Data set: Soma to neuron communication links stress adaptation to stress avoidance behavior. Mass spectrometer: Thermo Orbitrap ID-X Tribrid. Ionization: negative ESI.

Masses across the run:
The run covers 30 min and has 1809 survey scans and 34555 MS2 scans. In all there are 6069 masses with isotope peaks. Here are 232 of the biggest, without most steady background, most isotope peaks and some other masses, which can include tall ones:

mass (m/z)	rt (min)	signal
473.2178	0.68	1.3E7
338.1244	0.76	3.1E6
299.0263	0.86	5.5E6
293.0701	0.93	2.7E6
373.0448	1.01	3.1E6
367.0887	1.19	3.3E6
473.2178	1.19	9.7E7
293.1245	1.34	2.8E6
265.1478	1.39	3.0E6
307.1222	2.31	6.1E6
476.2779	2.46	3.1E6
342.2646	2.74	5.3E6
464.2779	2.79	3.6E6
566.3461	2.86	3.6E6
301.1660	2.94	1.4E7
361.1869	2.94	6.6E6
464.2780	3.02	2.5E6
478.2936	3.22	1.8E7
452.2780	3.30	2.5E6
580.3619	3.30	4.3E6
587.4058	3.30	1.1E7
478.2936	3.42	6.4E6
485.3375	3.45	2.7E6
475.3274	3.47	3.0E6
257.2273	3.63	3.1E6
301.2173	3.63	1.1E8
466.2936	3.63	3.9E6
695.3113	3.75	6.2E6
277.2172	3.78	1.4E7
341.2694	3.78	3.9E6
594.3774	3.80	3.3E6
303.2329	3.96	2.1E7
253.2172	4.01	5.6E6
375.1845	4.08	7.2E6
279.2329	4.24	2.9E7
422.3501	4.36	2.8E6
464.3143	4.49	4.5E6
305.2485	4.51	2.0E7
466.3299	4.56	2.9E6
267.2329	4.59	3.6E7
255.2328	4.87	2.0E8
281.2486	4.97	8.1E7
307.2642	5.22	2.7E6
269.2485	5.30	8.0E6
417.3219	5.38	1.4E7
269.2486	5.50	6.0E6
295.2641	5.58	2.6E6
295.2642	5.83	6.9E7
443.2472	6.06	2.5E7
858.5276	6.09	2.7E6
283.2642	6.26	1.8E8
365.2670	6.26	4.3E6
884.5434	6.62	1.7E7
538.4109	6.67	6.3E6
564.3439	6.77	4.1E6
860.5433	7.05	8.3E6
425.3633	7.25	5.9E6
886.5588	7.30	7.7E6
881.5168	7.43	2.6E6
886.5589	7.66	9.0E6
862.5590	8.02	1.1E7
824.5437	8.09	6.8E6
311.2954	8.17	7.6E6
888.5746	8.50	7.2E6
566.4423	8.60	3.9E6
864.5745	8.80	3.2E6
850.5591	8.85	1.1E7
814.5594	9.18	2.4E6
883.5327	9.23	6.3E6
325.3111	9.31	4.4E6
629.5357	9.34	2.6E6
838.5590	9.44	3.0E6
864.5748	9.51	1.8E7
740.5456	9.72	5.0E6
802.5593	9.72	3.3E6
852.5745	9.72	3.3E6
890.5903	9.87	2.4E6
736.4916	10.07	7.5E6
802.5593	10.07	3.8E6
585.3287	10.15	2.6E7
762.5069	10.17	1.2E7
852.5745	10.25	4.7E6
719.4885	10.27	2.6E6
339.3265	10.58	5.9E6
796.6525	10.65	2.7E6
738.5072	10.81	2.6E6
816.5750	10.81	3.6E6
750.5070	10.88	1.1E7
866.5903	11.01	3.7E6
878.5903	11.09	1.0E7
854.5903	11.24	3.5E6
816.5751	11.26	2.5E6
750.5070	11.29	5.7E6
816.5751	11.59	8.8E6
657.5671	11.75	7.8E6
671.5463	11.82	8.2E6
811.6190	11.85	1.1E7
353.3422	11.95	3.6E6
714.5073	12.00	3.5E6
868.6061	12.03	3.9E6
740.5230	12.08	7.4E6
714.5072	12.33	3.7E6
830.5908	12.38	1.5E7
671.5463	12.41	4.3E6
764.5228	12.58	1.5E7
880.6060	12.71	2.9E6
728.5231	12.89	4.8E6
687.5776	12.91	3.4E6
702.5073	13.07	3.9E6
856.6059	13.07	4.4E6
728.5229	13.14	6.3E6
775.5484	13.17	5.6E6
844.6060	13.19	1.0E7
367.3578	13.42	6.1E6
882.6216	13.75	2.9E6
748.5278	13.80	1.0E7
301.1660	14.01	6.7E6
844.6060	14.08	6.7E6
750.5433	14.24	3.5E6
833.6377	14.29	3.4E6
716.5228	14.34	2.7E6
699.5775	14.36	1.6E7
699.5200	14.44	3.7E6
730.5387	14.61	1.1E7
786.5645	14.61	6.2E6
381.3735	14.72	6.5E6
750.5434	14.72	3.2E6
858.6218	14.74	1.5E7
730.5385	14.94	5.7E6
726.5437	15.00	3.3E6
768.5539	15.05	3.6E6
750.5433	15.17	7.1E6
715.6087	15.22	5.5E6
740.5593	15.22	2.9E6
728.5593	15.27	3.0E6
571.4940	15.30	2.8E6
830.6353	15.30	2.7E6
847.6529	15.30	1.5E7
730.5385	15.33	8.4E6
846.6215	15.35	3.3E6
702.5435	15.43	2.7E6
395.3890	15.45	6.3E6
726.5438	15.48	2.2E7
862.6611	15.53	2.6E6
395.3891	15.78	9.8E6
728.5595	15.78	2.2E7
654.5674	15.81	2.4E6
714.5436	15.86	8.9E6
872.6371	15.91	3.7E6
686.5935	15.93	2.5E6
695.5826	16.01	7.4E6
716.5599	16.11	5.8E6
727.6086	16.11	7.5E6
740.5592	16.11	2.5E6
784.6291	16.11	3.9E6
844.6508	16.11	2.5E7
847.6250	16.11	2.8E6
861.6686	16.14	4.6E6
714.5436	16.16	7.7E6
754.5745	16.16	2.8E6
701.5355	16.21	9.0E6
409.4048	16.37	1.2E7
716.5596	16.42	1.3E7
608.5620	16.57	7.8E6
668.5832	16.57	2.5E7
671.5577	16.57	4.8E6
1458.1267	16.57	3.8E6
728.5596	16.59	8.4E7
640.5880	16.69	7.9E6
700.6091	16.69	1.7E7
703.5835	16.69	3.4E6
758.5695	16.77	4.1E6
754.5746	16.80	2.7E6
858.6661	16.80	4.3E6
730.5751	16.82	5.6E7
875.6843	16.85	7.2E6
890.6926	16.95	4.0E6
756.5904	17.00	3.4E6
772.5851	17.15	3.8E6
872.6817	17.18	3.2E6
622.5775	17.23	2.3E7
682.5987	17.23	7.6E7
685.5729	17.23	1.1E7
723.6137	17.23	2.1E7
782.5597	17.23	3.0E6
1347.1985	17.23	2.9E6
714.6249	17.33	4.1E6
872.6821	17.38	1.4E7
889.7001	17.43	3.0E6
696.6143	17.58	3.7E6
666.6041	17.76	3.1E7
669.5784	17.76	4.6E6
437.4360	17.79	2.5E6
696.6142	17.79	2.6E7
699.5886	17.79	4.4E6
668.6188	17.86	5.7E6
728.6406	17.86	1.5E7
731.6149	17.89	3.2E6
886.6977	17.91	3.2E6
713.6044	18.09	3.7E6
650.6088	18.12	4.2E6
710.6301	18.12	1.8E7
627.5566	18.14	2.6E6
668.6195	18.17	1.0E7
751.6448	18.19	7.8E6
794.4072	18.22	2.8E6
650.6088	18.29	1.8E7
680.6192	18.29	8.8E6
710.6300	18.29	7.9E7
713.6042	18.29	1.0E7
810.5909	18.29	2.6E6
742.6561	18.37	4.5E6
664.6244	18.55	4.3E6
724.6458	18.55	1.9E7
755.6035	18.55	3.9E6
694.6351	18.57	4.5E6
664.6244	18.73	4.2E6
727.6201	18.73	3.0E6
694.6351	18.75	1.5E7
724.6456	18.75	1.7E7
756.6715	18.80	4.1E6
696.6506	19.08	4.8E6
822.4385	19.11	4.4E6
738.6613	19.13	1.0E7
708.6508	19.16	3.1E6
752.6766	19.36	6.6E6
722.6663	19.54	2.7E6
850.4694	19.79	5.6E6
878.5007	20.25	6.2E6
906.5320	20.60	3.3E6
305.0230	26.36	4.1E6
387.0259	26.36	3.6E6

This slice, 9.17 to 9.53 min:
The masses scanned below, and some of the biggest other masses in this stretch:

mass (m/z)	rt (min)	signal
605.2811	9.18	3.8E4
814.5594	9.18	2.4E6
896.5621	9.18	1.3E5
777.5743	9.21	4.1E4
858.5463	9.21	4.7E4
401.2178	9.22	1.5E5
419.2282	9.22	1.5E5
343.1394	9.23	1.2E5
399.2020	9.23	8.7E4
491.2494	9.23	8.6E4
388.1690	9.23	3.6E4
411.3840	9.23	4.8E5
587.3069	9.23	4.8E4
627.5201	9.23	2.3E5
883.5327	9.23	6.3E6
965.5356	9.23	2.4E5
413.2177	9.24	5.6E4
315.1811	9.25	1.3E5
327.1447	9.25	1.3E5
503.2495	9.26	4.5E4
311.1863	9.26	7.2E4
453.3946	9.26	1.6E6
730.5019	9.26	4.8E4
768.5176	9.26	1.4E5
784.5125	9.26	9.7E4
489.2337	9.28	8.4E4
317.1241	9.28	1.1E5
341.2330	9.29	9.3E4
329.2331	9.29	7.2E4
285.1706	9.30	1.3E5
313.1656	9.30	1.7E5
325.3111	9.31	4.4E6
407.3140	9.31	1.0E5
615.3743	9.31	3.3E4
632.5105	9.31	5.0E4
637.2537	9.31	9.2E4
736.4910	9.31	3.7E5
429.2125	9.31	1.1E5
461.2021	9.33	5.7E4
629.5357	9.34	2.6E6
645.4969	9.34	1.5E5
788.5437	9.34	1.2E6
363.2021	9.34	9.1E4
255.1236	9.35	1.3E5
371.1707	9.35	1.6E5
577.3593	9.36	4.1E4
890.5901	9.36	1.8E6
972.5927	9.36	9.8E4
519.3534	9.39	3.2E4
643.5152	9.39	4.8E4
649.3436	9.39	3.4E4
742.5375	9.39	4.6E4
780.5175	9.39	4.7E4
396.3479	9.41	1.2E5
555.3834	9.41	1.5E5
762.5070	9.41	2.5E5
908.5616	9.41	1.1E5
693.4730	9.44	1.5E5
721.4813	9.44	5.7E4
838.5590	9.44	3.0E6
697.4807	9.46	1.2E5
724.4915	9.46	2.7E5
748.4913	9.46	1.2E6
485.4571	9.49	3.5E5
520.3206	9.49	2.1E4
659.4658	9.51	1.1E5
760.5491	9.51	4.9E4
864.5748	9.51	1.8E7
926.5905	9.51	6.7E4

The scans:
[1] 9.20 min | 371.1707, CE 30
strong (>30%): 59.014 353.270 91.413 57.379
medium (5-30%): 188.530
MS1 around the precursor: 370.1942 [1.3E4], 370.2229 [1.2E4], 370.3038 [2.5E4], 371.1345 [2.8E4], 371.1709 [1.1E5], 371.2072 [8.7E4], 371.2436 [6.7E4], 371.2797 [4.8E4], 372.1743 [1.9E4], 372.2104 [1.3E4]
Tentative composition C18H27O8-. A better scan would help confirm this. The spectrum may be mixed.

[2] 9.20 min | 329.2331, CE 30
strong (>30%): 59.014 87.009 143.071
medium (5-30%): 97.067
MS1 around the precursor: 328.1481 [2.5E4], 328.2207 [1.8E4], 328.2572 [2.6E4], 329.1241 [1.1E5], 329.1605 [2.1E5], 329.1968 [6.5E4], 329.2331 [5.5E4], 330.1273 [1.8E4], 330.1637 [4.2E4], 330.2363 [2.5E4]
Peaks explained: 143.071 C7H11O3-, 87.009 C3H3O3-, 59.014 C2H3O2-. Tentative composition C18H33O5-. The spectrum may be mixed.

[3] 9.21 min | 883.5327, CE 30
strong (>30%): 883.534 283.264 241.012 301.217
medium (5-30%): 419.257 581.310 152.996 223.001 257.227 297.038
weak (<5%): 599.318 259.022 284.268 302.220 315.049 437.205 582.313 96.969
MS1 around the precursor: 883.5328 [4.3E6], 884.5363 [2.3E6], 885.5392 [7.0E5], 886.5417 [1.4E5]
phosphatidylinositol; PI 18:0_20:5; C47H81O13P; [M-H]-. Double-bond positions are not determined.

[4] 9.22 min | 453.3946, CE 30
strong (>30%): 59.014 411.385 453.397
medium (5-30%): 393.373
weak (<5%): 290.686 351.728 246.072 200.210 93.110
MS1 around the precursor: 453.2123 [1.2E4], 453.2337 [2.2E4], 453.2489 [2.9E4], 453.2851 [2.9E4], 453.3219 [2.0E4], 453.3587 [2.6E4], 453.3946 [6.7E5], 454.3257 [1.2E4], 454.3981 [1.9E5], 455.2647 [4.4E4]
Fragment formulas: 411.385 C26H51O3-, 393.373 C26H49O2-, 59.014 C2H3O2-. Composition C28H53O4-; not identified further.

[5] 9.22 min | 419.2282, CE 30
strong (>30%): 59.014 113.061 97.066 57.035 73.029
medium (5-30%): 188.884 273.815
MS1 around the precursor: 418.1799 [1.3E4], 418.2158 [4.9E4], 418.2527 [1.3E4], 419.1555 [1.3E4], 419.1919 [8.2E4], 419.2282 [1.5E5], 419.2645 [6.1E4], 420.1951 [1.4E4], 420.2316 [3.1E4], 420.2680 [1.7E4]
Assigned ions: 113.061 C6H9O2-, 97.066 C6H9O-, 73.029 C3H5O2-, 59.014 C2H3O2-, 57.035 C3H5O-. Composition C20H35O9-; not identified further.

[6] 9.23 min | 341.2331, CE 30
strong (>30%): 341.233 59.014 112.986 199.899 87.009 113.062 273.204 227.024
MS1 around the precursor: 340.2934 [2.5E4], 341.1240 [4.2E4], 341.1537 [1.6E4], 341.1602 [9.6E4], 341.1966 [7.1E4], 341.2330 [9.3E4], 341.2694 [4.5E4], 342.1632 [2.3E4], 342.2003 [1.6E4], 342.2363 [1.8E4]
Assigned ions: 113.062 C6H9O2-, 87.009 C3H3O3-, 59.014 C2H3O2-. Tentative composition C19H33O5-. The spectrum may be mixed.

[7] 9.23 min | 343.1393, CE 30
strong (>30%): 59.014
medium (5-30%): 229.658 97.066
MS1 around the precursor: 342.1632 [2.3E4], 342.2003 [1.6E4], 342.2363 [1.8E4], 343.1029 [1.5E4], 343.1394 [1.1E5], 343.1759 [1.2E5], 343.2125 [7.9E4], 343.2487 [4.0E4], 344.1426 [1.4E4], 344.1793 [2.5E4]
Assigned ions: 97.066 C6H9O-, 59.014 C2H3O2-. Composition C16H23O8-; not identified further. The spectrum may be mixed.

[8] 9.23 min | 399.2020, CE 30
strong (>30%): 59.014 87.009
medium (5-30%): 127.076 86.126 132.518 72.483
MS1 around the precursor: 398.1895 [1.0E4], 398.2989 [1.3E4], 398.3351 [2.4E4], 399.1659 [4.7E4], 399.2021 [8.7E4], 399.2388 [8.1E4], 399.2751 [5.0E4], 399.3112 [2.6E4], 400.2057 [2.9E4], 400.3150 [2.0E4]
Composition C20H31O8-; not identified further. The spectrum may be mixed.

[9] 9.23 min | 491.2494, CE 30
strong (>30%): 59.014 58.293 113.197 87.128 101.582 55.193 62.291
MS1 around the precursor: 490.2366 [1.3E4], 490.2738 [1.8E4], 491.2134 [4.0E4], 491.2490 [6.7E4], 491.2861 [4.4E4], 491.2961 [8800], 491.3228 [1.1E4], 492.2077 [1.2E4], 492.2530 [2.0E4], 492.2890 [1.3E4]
Tentative composition C23H39O11-. A better scan would help confirm this. Much of the strong signal is not assigned to this ion. The spectrum may be mixed.

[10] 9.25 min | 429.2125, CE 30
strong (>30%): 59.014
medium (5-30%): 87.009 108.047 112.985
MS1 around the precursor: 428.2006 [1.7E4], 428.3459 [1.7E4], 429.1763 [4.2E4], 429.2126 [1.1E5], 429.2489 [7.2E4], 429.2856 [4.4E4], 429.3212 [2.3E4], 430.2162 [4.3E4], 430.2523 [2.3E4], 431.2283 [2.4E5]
Assigned ions: 87.009 C3H3O3-, 59.014 C2H3O2-. Tentative composition C21H33O9-. The spectrum may be mixed.

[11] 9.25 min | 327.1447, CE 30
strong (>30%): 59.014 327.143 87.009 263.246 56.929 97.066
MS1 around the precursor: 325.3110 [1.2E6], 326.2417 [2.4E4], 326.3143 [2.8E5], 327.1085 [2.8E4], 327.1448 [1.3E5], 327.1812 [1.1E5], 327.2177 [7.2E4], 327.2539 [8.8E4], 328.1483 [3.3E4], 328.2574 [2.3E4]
Assigned ions: 97.066 C6H9O-, 87.009 C3H3O3-, 59.014 C2H3O2-. Tentative composition C16H23O7-. The spectrum may be mixed.

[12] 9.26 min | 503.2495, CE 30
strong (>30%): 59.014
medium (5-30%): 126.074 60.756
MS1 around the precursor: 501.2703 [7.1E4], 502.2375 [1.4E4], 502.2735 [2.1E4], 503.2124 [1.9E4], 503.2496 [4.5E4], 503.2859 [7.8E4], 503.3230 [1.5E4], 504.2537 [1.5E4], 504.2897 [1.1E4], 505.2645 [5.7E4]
Tentative composition C24H39O11-. Another ion of the same compound would help confirm this. The spectrum may be mixed.

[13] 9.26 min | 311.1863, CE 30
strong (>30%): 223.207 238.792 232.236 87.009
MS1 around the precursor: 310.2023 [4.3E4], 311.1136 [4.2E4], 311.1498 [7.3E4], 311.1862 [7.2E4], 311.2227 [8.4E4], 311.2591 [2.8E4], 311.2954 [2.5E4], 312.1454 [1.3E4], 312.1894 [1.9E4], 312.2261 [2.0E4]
Fragment formulas: 223.207 C15H27O-, 87.009 C3H3O3-. Tentative composition C17H27O5-. The spectrum may be mixed.

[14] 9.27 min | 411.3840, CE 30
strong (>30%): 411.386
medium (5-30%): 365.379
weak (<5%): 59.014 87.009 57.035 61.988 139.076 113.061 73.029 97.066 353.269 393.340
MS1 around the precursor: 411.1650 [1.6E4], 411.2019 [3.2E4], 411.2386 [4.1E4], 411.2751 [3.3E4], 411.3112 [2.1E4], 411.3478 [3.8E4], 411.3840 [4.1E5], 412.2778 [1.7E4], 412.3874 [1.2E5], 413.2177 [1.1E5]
Appears at about the same time as scan 4, which has this ion among its fragments, so it may be a piece formed before the scan. Going by this scan only: Composition C26H51O3-; not identified further.

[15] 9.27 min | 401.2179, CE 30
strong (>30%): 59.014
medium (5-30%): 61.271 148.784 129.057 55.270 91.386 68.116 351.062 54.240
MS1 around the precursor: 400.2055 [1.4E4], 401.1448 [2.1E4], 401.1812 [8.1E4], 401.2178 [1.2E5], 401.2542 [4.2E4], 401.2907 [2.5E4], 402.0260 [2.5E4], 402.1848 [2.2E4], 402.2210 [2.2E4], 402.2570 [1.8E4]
Fragments: 129.057 C6H9O3-, 59.014 C2H3O2-. Composition C20H33O8-; not identified further. The spectrum may be mixed.

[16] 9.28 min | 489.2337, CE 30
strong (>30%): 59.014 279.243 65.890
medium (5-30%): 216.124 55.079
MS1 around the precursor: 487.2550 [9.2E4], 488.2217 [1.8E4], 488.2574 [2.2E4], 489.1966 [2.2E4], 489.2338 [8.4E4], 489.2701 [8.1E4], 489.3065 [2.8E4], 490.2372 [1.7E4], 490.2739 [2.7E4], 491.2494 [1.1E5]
Tentative composition C23H37O11-. A better scan would help confirm this. The spectrum may be mixed.

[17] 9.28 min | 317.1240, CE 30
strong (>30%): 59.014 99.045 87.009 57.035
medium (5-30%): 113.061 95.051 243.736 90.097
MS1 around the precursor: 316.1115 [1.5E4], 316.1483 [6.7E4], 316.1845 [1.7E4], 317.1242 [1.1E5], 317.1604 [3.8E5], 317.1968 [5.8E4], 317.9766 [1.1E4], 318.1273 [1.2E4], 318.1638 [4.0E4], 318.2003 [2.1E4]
Peaks explained: 99.045 C5H7O2-, 59.014 C2H3O2-. Tentative composition C14H21O8-. The spectrum may be mixed.

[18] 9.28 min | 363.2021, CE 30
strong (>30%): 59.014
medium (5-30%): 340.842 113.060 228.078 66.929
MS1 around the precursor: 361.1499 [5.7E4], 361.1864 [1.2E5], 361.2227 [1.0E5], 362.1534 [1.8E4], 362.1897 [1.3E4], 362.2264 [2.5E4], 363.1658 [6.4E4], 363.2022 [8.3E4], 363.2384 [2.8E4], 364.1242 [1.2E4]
Composition C17H31O8-; not identified further.

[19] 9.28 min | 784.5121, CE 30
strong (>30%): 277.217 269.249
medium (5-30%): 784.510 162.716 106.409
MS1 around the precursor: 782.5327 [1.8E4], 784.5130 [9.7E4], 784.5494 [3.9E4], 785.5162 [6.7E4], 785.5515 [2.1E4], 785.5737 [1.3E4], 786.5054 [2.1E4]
Tentative composition C42H75NO10P-. A better scan would help confirm this.

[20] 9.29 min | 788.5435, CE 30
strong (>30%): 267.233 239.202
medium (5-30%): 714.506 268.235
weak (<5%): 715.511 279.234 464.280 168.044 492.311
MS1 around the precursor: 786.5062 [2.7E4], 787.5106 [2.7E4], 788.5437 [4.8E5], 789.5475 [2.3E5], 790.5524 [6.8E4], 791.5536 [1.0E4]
[M+CH3COO]- of PC 15:1_17:1, C40H76NO8P (rule-based lipid annotation). Double-bond positions are not determined.

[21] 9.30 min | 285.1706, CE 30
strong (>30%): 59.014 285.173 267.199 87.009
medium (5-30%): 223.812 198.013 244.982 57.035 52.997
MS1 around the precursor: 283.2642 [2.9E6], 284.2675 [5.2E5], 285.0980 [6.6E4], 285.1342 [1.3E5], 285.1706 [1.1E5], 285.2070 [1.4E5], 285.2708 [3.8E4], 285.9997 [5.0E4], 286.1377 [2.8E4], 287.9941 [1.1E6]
Composition C15H25O5-; not identified further. A better scan would help confirm this. The spectrum may be mixed.

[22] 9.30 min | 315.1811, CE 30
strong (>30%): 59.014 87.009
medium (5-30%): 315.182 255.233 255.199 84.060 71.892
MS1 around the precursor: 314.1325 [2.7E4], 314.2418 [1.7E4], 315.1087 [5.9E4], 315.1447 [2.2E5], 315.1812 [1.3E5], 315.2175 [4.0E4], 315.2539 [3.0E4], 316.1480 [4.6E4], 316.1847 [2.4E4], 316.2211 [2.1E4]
Tentative composition C16H27O6-. The spectrum may be mixed.

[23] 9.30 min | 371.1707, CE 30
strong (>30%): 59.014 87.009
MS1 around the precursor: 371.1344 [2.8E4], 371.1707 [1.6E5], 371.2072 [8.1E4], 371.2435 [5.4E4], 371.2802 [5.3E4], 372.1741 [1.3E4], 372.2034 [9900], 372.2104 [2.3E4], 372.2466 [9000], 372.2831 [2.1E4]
Composition C18H27O8-; not identified further. The spectrum may be mixed.

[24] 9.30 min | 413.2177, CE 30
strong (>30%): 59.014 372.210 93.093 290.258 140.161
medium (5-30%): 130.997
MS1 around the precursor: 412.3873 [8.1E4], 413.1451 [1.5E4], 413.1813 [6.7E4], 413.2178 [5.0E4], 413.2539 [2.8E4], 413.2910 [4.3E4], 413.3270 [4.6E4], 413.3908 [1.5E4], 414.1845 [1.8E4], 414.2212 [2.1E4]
Tentative composition C21H33O8-. A better scan would help confirm this. The spectrum may be mixed.

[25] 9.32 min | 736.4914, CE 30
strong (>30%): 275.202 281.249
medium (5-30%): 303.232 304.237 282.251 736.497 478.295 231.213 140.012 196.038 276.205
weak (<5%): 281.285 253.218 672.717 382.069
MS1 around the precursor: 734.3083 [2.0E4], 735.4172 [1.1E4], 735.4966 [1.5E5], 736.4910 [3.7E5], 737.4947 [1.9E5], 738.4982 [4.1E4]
Assigned ions: 281.249 C18H33O2-, 275.202 C18H27O2-, 196.038 C5H11NO5P-, 140.012 C2H7NO4P-. [M-H]- of PE 18:1_18:4, C41H72NO8P (rule-based lipid annotation).

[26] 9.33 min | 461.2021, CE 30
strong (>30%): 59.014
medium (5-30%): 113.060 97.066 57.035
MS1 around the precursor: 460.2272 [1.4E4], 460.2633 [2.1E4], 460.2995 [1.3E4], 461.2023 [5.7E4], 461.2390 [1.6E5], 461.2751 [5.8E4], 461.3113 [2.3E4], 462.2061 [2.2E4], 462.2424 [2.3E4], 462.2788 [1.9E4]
Composition C21H33O11-; not identified further. A better scan would help confirm this. The spectrum may be mixed.

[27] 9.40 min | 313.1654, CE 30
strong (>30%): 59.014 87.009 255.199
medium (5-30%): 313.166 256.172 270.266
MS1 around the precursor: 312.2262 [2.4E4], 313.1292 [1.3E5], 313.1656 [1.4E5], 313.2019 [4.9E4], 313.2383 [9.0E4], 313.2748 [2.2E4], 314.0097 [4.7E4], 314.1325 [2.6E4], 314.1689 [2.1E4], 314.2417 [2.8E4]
Peaks explained: 87.009 C3H3O3-, 59.014 C2H3O2-. Composition C16H25O6-; not identified further.

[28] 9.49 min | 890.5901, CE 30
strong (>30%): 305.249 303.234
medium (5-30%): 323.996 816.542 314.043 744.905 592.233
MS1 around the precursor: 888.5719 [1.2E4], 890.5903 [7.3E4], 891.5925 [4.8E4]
A weak lead: PC 40:7, C48H82NO8P, [M+CH3COO]-.

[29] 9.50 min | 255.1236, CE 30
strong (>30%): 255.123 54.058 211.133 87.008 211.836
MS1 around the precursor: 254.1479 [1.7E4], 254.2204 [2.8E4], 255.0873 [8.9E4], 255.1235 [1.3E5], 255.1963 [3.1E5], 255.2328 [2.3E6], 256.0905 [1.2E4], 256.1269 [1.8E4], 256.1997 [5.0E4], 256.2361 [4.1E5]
Mass differences fit CO2 to 211.133. Tentative composition C13H19O5-. The spectrum may be mixed.
Chance of each structure for C13H20O5 [M-H]-: Tricladic acid A, C=C(C(=O)O)C(=CCCCCCC(C)O)C(=O)O, p=9% | Tricladic acid B, C=C(C(=O)O)C(=CCCCCC(O)CC)C(=O)O, p=5% | Tricladic acid C, C=C(C(=O)O)C(=CCCCCCCCO)C(=O)O, p=3% | not listed, p=83%

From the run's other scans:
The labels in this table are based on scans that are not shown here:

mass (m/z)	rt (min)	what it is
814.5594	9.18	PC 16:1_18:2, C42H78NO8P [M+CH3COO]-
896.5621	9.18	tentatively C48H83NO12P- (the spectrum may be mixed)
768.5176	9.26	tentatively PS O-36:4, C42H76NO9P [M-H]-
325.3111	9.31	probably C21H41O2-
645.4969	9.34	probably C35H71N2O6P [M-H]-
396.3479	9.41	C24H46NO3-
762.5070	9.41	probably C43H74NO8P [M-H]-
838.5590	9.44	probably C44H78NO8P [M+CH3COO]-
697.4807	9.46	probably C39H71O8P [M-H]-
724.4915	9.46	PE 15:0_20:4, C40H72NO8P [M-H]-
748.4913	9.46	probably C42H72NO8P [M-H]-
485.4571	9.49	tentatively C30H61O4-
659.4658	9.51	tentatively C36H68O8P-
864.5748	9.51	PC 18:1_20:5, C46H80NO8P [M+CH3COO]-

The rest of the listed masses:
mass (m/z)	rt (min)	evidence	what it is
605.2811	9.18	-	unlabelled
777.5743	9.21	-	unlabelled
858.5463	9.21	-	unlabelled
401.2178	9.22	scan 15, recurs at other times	C20H33O8- (the spectrum may be mixed) (perhaps background, or a peak's tail)
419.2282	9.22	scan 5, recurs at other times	C20H35O9- (perhaps background, or a peak's tail)
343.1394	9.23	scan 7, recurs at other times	C16H23O8- (the spectrum may be mixed) (perhaps background, or a peak's tail)
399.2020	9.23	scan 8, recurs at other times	C20H31O8- (the spectrum may be mixed) (perhaps background, or a peak's tail)
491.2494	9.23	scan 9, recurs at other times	tentatively C23H39O11- (the spectrum may be mixed) (perhaps background, or a peak's tail)
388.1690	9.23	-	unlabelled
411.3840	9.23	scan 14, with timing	C26H51O3-, probably an in-source fragment of the molecule that gives 453.3946 (C28H53O4-)
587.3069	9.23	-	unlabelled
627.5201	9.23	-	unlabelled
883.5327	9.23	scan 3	PI 18:0_20:5, C47H81O13P [M-H]-
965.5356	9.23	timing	probably [M-H+CH3COONa]- of the molecule that gives 883.5327 (PI 18:0_20:5)
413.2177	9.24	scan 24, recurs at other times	tentatively C21H33O8- (the spectrum may be mixed) (perhaps background, or a peak's tail)
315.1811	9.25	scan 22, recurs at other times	tentatively C16H27O6- (the spectrum may be mixed) (perhaps background, or a peak's tail)
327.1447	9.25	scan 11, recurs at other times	tentatively C16H23O7- (the spectrum may be mixed) (perhaps background, or a peak's tail)
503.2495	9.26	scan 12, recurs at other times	tentatively C24H39O11- (the spectrum may be mixed) (perhaps background, or a peak's tail)
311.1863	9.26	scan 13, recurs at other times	tentatively C17H27O5- (the spectrum may be mixed) (perhaps background, or a peak's tail)
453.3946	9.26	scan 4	C28H53O4-
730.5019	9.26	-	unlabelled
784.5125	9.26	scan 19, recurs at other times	tentatively C42H75NO10P- (perhaps background, or a peak's tail)
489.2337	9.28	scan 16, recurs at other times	tentatively C23H37O11- (the spectrum may be mixed) (perhaps background, or a peak's tail)
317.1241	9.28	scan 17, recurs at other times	tentatively C14H21O8- (the spectrum may be mixed) (perhaps background, or a peak's tail)
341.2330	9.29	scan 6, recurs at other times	tentatively C19H33O5- (the spectrum may be mixed) (perhaps background, or a peak's tail)
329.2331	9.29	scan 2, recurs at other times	tentatively C18H33O5- (the spectrum may be mixed) (perhaps background, or a peak's tail)
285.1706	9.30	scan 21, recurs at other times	probably C15H25O5- (the spectrum may be mixed) (perhaps background, or a peak's tail)
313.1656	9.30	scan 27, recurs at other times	C16H25O6- (perhaps background, or a peak's tail)
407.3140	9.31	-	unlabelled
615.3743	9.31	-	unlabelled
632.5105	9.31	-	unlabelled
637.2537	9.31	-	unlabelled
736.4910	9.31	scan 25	PE 18:1_18:4, C41H72NO8P [M-H]-
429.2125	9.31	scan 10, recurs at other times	tentatively C21H33O9- (the spectrum may be mixed) (perhaps background, or a peak's tail)
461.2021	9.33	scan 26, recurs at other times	probably C21H33O11- (the spectrum may be mixed) (perhaps background, or a peak's tail)
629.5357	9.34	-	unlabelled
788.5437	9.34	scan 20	PC 15:1_17:1, C40H76NO8P [M+CH3COO]-
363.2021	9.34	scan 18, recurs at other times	C17H31O8- (perhaps background, or a peak's tail)
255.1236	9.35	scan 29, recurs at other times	tentatively C13H19O5- (the spectrum may be mixed) (perhaps background, or a peak's tail)
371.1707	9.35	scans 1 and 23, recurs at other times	tentatively C18H27O8- (the spectrum may be mixed) (perhaps background, or a peak's tail)
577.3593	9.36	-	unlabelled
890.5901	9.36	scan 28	tentatively PC 40:7, C48H82NO8P [M+CH3COO]-
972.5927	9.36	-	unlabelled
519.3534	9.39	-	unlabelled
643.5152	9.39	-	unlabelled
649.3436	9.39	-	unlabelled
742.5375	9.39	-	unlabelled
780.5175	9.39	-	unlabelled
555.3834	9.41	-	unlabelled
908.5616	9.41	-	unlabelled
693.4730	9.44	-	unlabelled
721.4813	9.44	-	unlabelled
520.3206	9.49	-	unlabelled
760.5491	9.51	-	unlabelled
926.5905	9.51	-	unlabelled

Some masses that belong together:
- At 9.23 min, 2 masses probably come from one molecule, PI 18:0_20:5 (C47H81O13P): 883.5327 [M-H]- and 965.5356 [M-H+CH3COONa]-.